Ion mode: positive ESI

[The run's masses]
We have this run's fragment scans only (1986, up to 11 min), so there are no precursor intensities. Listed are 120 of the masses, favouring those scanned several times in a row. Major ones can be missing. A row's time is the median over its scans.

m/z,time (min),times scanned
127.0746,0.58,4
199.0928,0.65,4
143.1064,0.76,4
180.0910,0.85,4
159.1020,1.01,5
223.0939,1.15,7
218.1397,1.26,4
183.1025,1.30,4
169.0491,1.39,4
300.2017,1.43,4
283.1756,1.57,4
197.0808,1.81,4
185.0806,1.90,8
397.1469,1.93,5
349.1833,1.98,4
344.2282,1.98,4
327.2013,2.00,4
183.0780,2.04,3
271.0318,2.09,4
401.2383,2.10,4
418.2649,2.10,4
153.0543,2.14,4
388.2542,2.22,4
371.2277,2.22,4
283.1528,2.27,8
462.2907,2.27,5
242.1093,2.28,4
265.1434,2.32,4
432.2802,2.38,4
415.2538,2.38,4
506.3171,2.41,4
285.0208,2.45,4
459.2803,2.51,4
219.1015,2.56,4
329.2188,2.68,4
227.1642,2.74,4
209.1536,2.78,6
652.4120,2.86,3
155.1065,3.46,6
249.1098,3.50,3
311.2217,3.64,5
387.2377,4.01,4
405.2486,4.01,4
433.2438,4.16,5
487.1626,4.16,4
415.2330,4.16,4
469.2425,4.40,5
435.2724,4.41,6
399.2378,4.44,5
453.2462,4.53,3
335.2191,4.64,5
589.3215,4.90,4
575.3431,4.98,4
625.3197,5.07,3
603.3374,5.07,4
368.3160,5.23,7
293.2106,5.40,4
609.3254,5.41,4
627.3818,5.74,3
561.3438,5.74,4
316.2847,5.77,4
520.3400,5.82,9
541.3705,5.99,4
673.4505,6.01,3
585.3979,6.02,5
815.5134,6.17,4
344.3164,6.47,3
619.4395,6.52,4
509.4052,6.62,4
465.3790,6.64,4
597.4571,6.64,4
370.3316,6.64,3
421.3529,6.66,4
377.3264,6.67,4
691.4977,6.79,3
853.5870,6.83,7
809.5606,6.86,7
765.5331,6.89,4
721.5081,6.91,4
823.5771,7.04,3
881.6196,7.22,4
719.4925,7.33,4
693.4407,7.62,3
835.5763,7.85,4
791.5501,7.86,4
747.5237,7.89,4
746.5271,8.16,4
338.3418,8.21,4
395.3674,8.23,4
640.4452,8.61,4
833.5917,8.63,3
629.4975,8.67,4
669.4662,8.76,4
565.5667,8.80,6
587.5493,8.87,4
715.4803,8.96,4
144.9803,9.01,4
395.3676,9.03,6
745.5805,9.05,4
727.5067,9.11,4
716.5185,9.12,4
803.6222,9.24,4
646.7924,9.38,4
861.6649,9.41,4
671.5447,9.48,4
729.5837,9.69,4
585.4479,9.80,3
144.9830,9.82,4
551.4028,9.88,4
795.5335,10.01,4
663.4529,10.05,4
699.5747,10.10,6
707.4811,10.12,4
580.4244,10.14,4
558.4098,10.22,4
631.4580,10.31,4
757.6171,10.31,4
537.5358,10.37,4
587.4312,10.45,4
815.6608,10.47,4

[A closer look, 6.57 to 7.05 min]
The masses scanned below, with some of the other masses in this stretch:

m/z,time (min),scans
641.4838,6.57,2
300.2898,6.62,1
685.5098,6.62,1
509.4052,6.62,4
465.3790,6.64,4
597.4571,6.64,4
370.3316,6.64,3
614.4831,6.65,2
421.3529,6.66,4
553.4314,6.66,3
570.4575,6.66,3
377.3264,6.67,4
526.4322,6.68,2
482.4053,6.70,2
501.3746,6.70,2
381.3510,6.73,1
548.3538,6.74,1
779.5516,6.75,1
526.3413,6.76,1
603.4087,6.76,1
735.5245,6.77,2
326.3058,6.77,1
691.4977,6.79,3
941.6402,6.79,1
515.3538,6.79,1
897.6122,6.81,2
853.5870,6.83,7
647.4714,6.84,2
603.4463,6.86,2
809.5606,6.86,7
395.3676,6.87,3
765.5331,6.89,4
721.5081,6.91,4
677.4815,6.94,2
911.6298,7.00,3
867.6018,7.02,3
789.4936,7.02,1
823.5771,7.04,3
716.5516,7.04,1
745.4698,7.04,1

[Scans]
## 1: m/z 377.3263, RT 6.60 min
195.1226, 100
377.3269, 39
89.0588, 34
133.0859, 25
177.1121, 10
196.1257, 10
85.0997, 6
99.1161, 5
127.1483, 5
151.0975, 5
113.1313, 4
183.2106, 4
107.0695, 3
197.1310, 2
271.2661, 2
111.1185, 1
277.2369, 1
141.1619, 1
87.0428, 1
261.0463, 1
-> C21H45O5+; most likely C21H44O5 as [M+H]+. No structure assigned. Estimated probability 0.98. Likely class: Organooxygen compounds.
Peak formulas, by exact mass:
  m/z 99.1161 C7H15+
  m/z 113.1313 C8H17+
  m/z 127.1483 C9H19+
  m/z 195.1226 C8H19O5+
  m/z 377.3269 precursor
Ranked candidates for C21H44O5 [M+H]+:
  0.43 2-[2-[2-(2-tridecoxyethoxy)ethoxy]ethoxy]ethanol, CCCCCCCCCCCCCOCCOCCOCCOCCO
  0.05 2-[2-[2-[2-(11-methyldodecoxy)ethoxy]ethoxy]ethoxy]ethanol, CC(C)CCCCCCCCCCOCCOCCOCCOCCO
  0.52 not listed

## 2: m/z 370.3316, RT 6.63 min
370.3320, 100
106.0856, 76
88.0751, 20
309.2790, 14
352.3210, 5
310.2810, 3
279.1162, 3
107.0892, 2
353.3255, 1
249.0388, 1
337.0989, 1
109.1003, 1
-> Lipid FA 18:1 amide of diethanolamine (C22H43NO3, [M+H]+); chains and positions are not fixed. Estimated probability 0.91.
Peak formulas, by exact mass:
  m/z 88.0751 C4H10NO+
  m/z 106.0856 C4H12NO2+
  m/z 370.3320 precursor

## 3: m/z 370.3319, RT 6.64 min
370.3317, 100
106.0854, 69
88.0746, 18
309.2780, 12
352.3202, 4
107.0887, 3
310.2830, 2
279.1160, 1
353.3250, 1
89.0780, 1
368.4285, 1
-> Lipid FA 18:1 amide of diethanolamine (C22H43NO3, [M+H]+); chains and positions are not fixed. Estimated probability 0.91.
Peak formulas, by exact mass:
  m/z 88.0746 C4H10NO+
  m/z 106.0854 C4H12NO2+
  m/z 309.2780 C20H37O2+
  m/z 352.3202 C22H42NO2+
  m/z 370.3317 precursor

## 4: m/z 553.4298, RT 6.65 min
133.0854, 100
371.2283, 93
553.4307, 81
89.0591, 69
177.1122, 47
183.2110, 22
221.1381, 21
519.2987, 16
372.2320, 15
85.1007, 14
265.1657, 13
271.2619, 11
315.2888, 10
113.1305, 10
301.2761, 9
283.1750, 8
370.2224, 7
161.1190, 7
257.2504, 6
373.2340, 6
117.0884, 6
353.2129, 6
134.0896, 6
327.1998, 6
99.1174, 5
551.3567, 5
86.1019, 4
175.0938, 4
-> C29H61O9+; most likely C29H60O9 as [M+H]+. No structure assigned. This scan alone may not settle the call. Estimated probability 0.70.
Peak formulas, by exact mass:
  m/z 85.1007 C6H13+
  m/z 89.0591 C4H9O2+
  m/z 99.1174 C7H15+
  m/z 133.0854 C6H13O3+
  m/z 177.1122 C8H17O4+
  m/z 221.1381 C10H21O5+
  m/z 271.2619 C17H35O2+
  m/z 315.2888 C19H39O3+
  m/z 327.1998 C14H31O8+
  m/z 553.4307 precursor

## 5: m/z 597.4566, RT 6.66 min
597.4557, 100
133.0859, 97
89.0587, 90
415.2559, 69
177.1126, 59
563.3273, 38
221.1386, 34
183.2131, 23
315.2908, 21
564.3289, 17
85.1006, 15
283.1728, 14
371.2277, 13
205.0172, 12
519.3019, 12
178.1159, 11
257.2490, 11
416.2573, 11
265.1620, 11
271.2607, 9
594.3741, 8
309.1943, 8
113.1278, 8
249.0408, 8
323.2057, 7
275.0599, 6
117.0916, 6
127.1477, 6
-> The ion is C31H65O10+. This scan alone may not settle the call.

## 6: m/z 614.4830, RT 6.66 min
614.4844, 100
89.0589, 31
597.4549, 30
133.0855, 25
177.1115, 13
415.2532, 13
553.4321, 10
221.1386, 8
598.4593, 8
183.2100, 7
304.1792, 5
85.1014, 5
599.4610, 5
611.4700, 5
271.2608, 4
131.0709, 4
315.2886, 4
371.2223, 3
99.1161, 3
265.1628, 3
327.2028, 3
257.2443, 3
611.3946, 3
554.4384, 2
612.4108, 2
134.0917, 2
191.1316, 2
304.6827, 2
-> Tentatively CCCCCCCCCCCCCOCCOCCOCCOCCOCCOCCOCCOCCOCCO or a related isomer (C31H64O10, [M+NH4]+). Estimated probability 0.51. Likely class: Organooxygen compounds.
Peak formulas, by exact mass:
  m/z 85.1014 C6H13+
  m/z 89.0589 C4H9O2+
  m/z 99.1161 C7H15+
  m/z 133.0855 C6H13O3+
  m/z 177.1115 C8H17O4+
  m/z 183.2100 C13H27+
  m/z 265.1628 C12H25O6+
  m/z 315.2886 C19H39O3+
  m/z 415.2532 C18H39O10+
  m/z 597.4549 C31H65O10+
  m/z 614.4844 precursor
Ranked candidates for C31H64O10 [M+NH4]+:
  0.37 CCCCCCCCCCCCCOCCOCCOCCOCCOCCOCCOCCOCCOCCO
  0.06 CC(C)CCCCCCCCCCOCCOCCOCCOCCOCCOCCOCCOCCOCCO
  0.04 CCCCCCCCCCC(C)COCCOCCOCCOCCOCCOCCOCCOCCOCCO
  0.53 not listed

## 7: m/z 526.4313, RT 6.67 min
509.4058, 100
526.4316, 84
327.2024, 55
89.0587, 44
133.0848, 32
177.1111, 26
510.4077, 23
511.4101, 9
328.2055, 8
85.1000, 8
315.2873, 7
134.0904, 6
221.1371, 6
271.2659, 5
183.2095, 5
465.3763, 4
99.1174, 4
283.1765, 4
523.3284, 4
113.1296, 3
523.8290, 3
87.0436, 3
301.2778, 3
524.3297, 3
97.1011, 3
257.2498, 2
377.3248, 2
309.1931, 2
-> Best ion formula, uncertain: C27H60NO8+. This ion alone may not settle the call.

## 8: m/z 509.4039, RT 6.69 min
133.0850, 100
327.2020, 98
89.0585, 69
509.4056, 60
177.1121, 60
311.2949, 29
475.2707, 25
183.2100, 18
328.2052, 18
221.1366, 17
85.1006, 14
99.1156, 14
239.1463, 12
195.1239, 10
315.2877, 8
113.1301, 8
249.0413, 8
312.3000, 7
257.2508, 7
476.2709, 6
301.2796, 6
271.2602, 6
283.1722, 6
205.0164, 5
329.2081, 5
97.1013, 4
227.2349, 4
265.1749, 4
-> C27H57O8+; most likely C27H56O8 as [M+H]+. No structure assigned. This scan alone may not settle the call. Estimated probability 0.70.
Peak formulas, by exact mass:
  m/z 85.1006 C6H13+
  m/z 97.1013 C7H13+
  m/z 99.1156 C7H15+
  m/z 183.2100 C13H27+
  m/z 315.2877 C19H39O3+
  m/z 509.4056 precursor
Ranked candidates for C27H56O8 [M+H]+:
  0.10 CCCCCCCCCCCCCOCCOCCOCCOCCOCCOCCOCCO
  0.03 CC(C)CCCCCCCCCCOCCOCCOCCOCCOCCOCCOCCO
  0.87 not listed

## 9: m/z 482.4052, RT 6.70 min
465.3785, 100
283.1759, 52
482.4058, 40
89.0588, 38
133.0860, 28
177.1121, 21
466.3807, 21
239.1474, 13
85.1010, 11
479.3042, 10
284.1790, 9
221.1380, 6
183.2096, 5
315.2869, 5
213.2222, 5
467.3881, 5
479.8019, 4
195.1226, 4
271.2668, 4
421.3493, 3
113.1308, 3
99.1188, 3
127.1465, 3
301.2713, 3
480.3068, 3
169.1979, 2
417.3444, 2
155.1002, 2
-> C25H56NO7+; most likely C25H52O7 as [M+NH4]+. No structure assigned.

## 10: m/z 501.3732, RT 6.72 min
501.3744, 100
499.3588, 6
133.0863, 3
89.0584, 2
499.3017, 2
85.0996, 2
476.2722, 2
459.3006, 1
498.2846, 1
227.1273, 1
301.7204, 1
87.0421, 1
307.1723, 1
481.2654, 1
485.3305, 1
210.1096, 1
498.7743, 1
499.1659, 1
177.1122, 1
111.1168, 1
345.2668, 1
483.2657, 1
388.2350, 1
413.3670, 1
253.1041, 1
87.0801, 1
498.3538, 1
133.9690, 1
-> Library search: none. No formula scored well. By mass alone: 111.1168 C8H15+, 87.0801 C5H11O+.

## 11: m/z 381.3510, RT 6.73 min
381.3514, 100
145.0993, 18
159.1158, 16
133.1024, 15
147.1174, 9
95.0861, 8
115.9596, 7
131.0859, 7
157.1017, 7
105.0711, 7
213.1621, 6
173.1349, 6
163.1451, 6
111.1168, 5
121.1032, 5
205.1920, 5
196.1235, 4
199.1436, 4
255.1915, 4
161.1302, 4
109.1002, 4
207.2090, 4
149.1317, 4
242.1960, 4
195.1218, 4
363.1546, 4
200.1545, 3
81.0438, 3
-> Best ion formula, uncertain: C28H45+.

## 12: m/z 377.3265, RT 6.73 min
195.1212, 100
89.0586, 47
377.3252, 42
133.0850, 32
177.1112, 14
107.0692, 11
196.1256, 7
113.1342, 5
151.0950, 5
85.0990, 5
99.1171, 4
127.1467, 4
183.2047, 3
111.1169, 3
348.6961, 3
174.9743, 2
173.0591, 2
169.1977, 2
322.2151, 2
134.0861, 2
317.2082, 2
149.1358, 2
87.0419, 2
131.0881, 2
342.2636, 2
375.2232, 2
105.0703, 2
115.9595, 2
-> C21H45O5+; most likely C21H44O5 as [M+H]+. No structure assigned. Estimated probability 0.97. Likely class: Organooxygen compounds.
Peak formulas, by exact mass:
  m/z 99.1171 C7H15+
  m/z 107.0692 C4H11O3+
  m/z 127.1467 C9H19+
  m/z 151.0950 C6H15O4+
  m/z 195.1212 C8H19O5+
  m/z 377.3252 precursor
Ranked candidates for C21H44O5 [M+H]+:
  0.43 2-[2-[2-(2-tridecoxyethoxy)ethoxy]ethoxy]ethanol, CCCCCCCCCCCCCOCCOCCOCCOCCO
  0.05 2-[2-[2-[2-(11-methyldodecoxy)ethoxy]ethoxy]ethoxy]ethanol, CC(C)CCCCCCCCCCOCCOCCOCCOCCO
  0.52 not listed

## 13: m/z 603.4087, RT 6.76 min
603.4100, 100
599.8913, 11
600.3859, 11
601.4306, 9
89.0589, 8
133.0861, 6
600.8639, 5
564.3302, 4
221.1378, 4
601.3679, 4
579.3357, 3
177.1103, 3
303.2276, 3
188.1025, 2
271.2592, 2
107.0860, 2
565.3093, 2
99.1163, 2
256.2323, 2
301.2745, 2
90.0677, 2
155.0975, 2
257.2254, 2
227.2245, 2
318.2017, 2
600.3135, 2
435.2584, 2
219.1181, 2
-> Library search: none. No formula scored well. By mass alone: 99.1163 C7H15+, 89.0589 C4H9O2+. Commonly read as 89.0589 (polyethylene glycol unit), though other structures fit.

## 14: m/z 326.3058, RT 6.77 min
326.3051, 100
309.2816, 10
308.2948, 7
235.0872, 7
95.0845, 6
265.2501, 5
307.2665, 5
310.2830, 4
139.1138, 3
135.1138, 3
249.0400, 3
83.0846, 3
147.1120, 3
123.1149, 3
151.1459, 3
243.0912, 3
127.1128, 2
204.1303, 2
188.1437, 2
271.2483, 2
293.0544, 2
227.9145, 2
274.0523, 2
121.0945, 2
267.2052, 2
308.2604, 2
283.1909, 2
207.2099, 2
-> The ion is C20H40NO2+.

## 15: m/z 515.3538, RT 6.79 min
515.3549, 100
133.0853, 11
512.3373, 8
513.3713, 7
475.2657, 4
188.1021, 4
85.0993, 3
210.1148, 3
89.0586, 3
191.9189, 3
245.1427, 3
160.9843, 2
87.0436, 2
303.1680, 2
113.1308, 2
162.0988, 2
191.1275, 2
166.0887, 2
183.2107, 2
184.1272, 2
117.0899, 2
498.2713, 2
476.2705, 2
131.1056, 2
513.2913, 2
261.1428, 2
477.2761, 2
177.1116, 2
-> Best ion formula, uncertain: C26H52NaO8+. This ion alone may not settle the call.

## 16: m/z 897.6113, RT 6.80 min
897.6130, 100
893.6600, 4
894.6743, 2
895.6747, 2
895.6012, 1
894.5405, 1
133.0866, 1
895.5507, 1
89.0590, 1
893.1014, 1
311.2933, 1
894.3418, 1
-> Best ion formula, uncertain: C44H90NaO16+. This ion alone may not settle the call.

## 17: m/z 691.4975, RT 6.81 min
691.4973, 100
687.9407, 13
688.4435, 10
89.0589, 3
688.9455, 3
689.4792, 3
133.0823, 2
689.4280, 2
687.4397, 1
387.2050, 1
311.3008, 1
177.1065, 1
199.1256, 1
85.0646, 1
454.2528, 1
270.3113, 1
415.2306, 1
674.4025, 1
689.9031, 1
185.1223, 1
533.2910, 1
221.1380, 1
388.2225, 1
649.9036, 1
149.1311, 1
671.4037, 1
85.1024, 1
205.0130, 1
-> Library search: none. No formula scored well. By mass alone: 89.0589 C4H9O2+, 85.0646 C5H9O+. Commonly read as 89.0589 (polyethylene glycol unit), though other structures fit.

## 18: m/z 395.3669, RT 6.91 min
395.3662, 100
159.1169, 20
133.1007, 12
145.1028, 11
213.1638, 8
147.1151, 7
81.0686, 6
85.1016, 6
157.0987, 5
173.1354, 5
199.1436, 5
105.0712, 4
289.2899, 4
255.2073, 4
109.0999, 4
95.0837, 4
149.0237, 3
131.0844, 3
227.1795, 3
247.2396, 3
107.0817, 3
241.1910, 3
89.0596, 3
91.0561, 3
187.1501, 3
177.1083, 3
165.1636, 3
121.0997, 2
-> Best ion formula, uncertain: C29H47+.

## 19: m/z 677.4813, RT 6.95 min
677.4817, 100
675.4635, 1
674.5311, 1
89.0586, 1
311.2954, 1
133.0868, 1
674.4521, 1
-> The ion is C34H70NaO11+. This ion alone may not settle the call.

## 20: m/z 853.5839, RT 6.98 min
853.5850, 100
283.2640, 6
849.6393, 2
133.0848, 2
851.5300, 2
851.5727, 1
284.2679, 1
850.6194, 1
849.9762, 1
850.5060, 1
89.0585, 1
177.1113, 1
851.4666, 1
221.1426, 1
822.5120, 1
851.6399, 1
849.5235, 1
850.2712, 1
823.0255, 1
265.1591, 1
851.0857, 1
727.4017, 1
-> Best ion formula, uncertain: C42H86NaO15+. This ion alone may not settle the call.

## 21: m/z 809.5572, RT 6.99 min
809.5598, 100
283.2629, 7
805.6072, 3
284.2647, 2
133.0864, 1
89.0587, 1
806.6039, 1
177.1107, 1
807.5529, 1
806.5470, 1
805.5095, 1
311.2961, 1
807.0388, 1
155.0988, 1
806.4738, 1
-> Best ion formula, uncertain: C40H82NaO14+. This ion alone may not settle the call. Estimated probability 0.70.
Peak formulas, by exact mass:
  m/z 89.0587 C4H9O2+
  m/z 177.1107 C8H17O4+
  m/z 283.2629 C18H35O2+
  m/z 809.5598 precursor

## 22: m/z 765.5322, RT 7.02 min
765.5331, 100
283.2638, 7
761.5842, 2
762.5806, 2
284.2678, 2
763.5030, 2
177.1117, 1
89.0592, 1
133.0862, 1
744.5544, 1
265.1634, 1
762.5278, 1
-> Best ion formula, uncertain: C38H78NaO13+. This ion alone may not settle the call.

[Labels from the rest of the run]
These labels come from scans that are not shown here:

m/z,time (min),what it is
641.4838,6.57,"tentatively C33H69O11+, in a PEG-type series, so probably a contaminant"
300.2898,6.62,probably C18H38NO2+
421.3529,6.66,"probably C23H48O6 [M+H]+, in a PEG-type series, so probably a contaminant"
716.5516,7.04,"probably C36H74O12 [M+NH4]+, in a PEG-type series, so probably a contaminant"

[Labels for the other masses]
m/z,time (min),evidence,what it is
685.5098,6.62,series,"probably an ethoxylated polymer, one of a series 44.026 Da apart in neutral mass"
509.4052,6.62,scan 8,"probably C27H56O8 [M+H]+, in a PEG-type series, so probably a contaminant"
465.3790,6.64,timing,probably [M+H]+ of the molecule that gives 482.4053 (C25H52O7)
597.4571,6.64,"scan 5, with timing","probably [M+H]+ of the molecule that gives 614.4831 (tentatively CCCCCCCCCCCCCOCCOCCOCCOCCOCCOCCOCCOCCOCCO or an isomer), usually a lab contaminant"
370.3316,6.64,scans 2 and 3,"FA 18:1 amide of diethanolamine, C22H43NO3 [M+H]+, usually a lab contaminant"
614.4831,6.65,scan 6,"tentatively CCCCCCCCCCCCCOCCOCCOCCOCCOCCOCCOCCOCCOCCO or an isomer, C31H64O10 [M+NH4]+, usually a lab contaminant"
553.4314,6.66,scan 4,"probably C29H60O9 [M+H]+, in a PEG-type series, so probably a contaminant"
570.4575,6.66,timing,"probably [M+NH4]+ of the molecule that gives 553.4314 (C29H60O9), in a PEG-type series, so probably a contaminant"
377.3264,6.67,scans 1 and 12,"probably C21H44O5 [M+H]+, in a PEG-type series, so probably a contaminant"
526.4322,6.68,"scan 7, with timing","probably [M+NH4]+ of the molecule that gives 509.4052 (C27H56O8), in a PEG-type series, so probably a contaminant"
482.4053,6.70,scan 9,probably C25H52O7 [M+NH4]+
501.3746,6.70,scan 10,unlabelled
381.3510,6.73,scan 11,tentatively C28H45+
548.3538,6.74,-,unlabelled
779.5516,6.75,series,"probably an ethoxylated polymer, one of a series 44.026 Da apart in neutral mass"
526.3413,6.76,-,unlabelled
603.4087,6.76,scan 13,unlabelled
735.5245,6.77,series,"probably an ethoxylated polymer, one of a series 44.026 Da apart in neutral mass"
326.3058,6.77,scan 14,probably C20H40NO2+
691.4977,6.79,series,"probably an ethoxylated polymer, one of a series 44.026 Da apart in neutral mass"
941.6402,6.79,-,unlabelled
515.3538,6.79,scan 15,tentatively C26H52NaO8+
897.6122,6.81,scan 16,tentatively C44H90NaO16+
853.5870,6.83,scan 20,tentatively C42H86NaO15+
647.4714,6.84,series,"probably an ethoxylated polymer, one of a series 44.026 Da apart in neutral mass"
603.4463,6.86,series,"probably an ethoxylated polymer, one of a series 44.026 Da apart in neutral mass"
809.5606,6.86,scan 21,tentatively C40H82NaO14+
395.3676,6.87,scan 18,tentatively C29H47+
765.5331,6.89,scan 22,tentatively C38H78NaO13+
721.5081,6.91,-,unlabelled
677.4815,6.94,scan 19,probably C34H70NaO11+
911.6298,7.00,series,"probably an ethoxylated polymer, one of a series 44.026 Da apart in neutral mass"
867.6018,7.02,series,"probably an ethoxylated polymer, one of a series 44.026 Da apart in neutral mass"
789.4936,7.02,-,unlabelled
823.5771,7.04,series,"probably an ethoxylated polymer, one of a series 44.026 Da apart in neutral mass"
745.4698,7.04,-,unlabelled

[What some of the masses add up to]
- At 6.62 min, 2 masses probably come from one molecule, C27H56O8, in a PEG-type series, so probably a contaminant: 509.4052 [M+H]+ and 526.4322 [M+NH4]+.
- At 6.65 min, 2 masses probably come from one molecule, tentatively CCCCCCCCCCCCCOCCOCCOCCOCCOCCOCCOCCOCCOCCO or an isomer (C31H64O10), usually a lab contaminant: 614.4831 [M+NH4]+ and 597.4571 [M+H]+.
- At 6.66 min, 2 masses probably come from one molecule, C29H60O9, in a PEG-type series, so probably a contaminant: 553.4314 [M+H]+ and 570.4575 [M+NH4]+.
- At 6.70 min, 2 masses probably come from one molecule, C25H52O7: 482.4053 [M+NH4]+ and 465.3790 [M+H]+.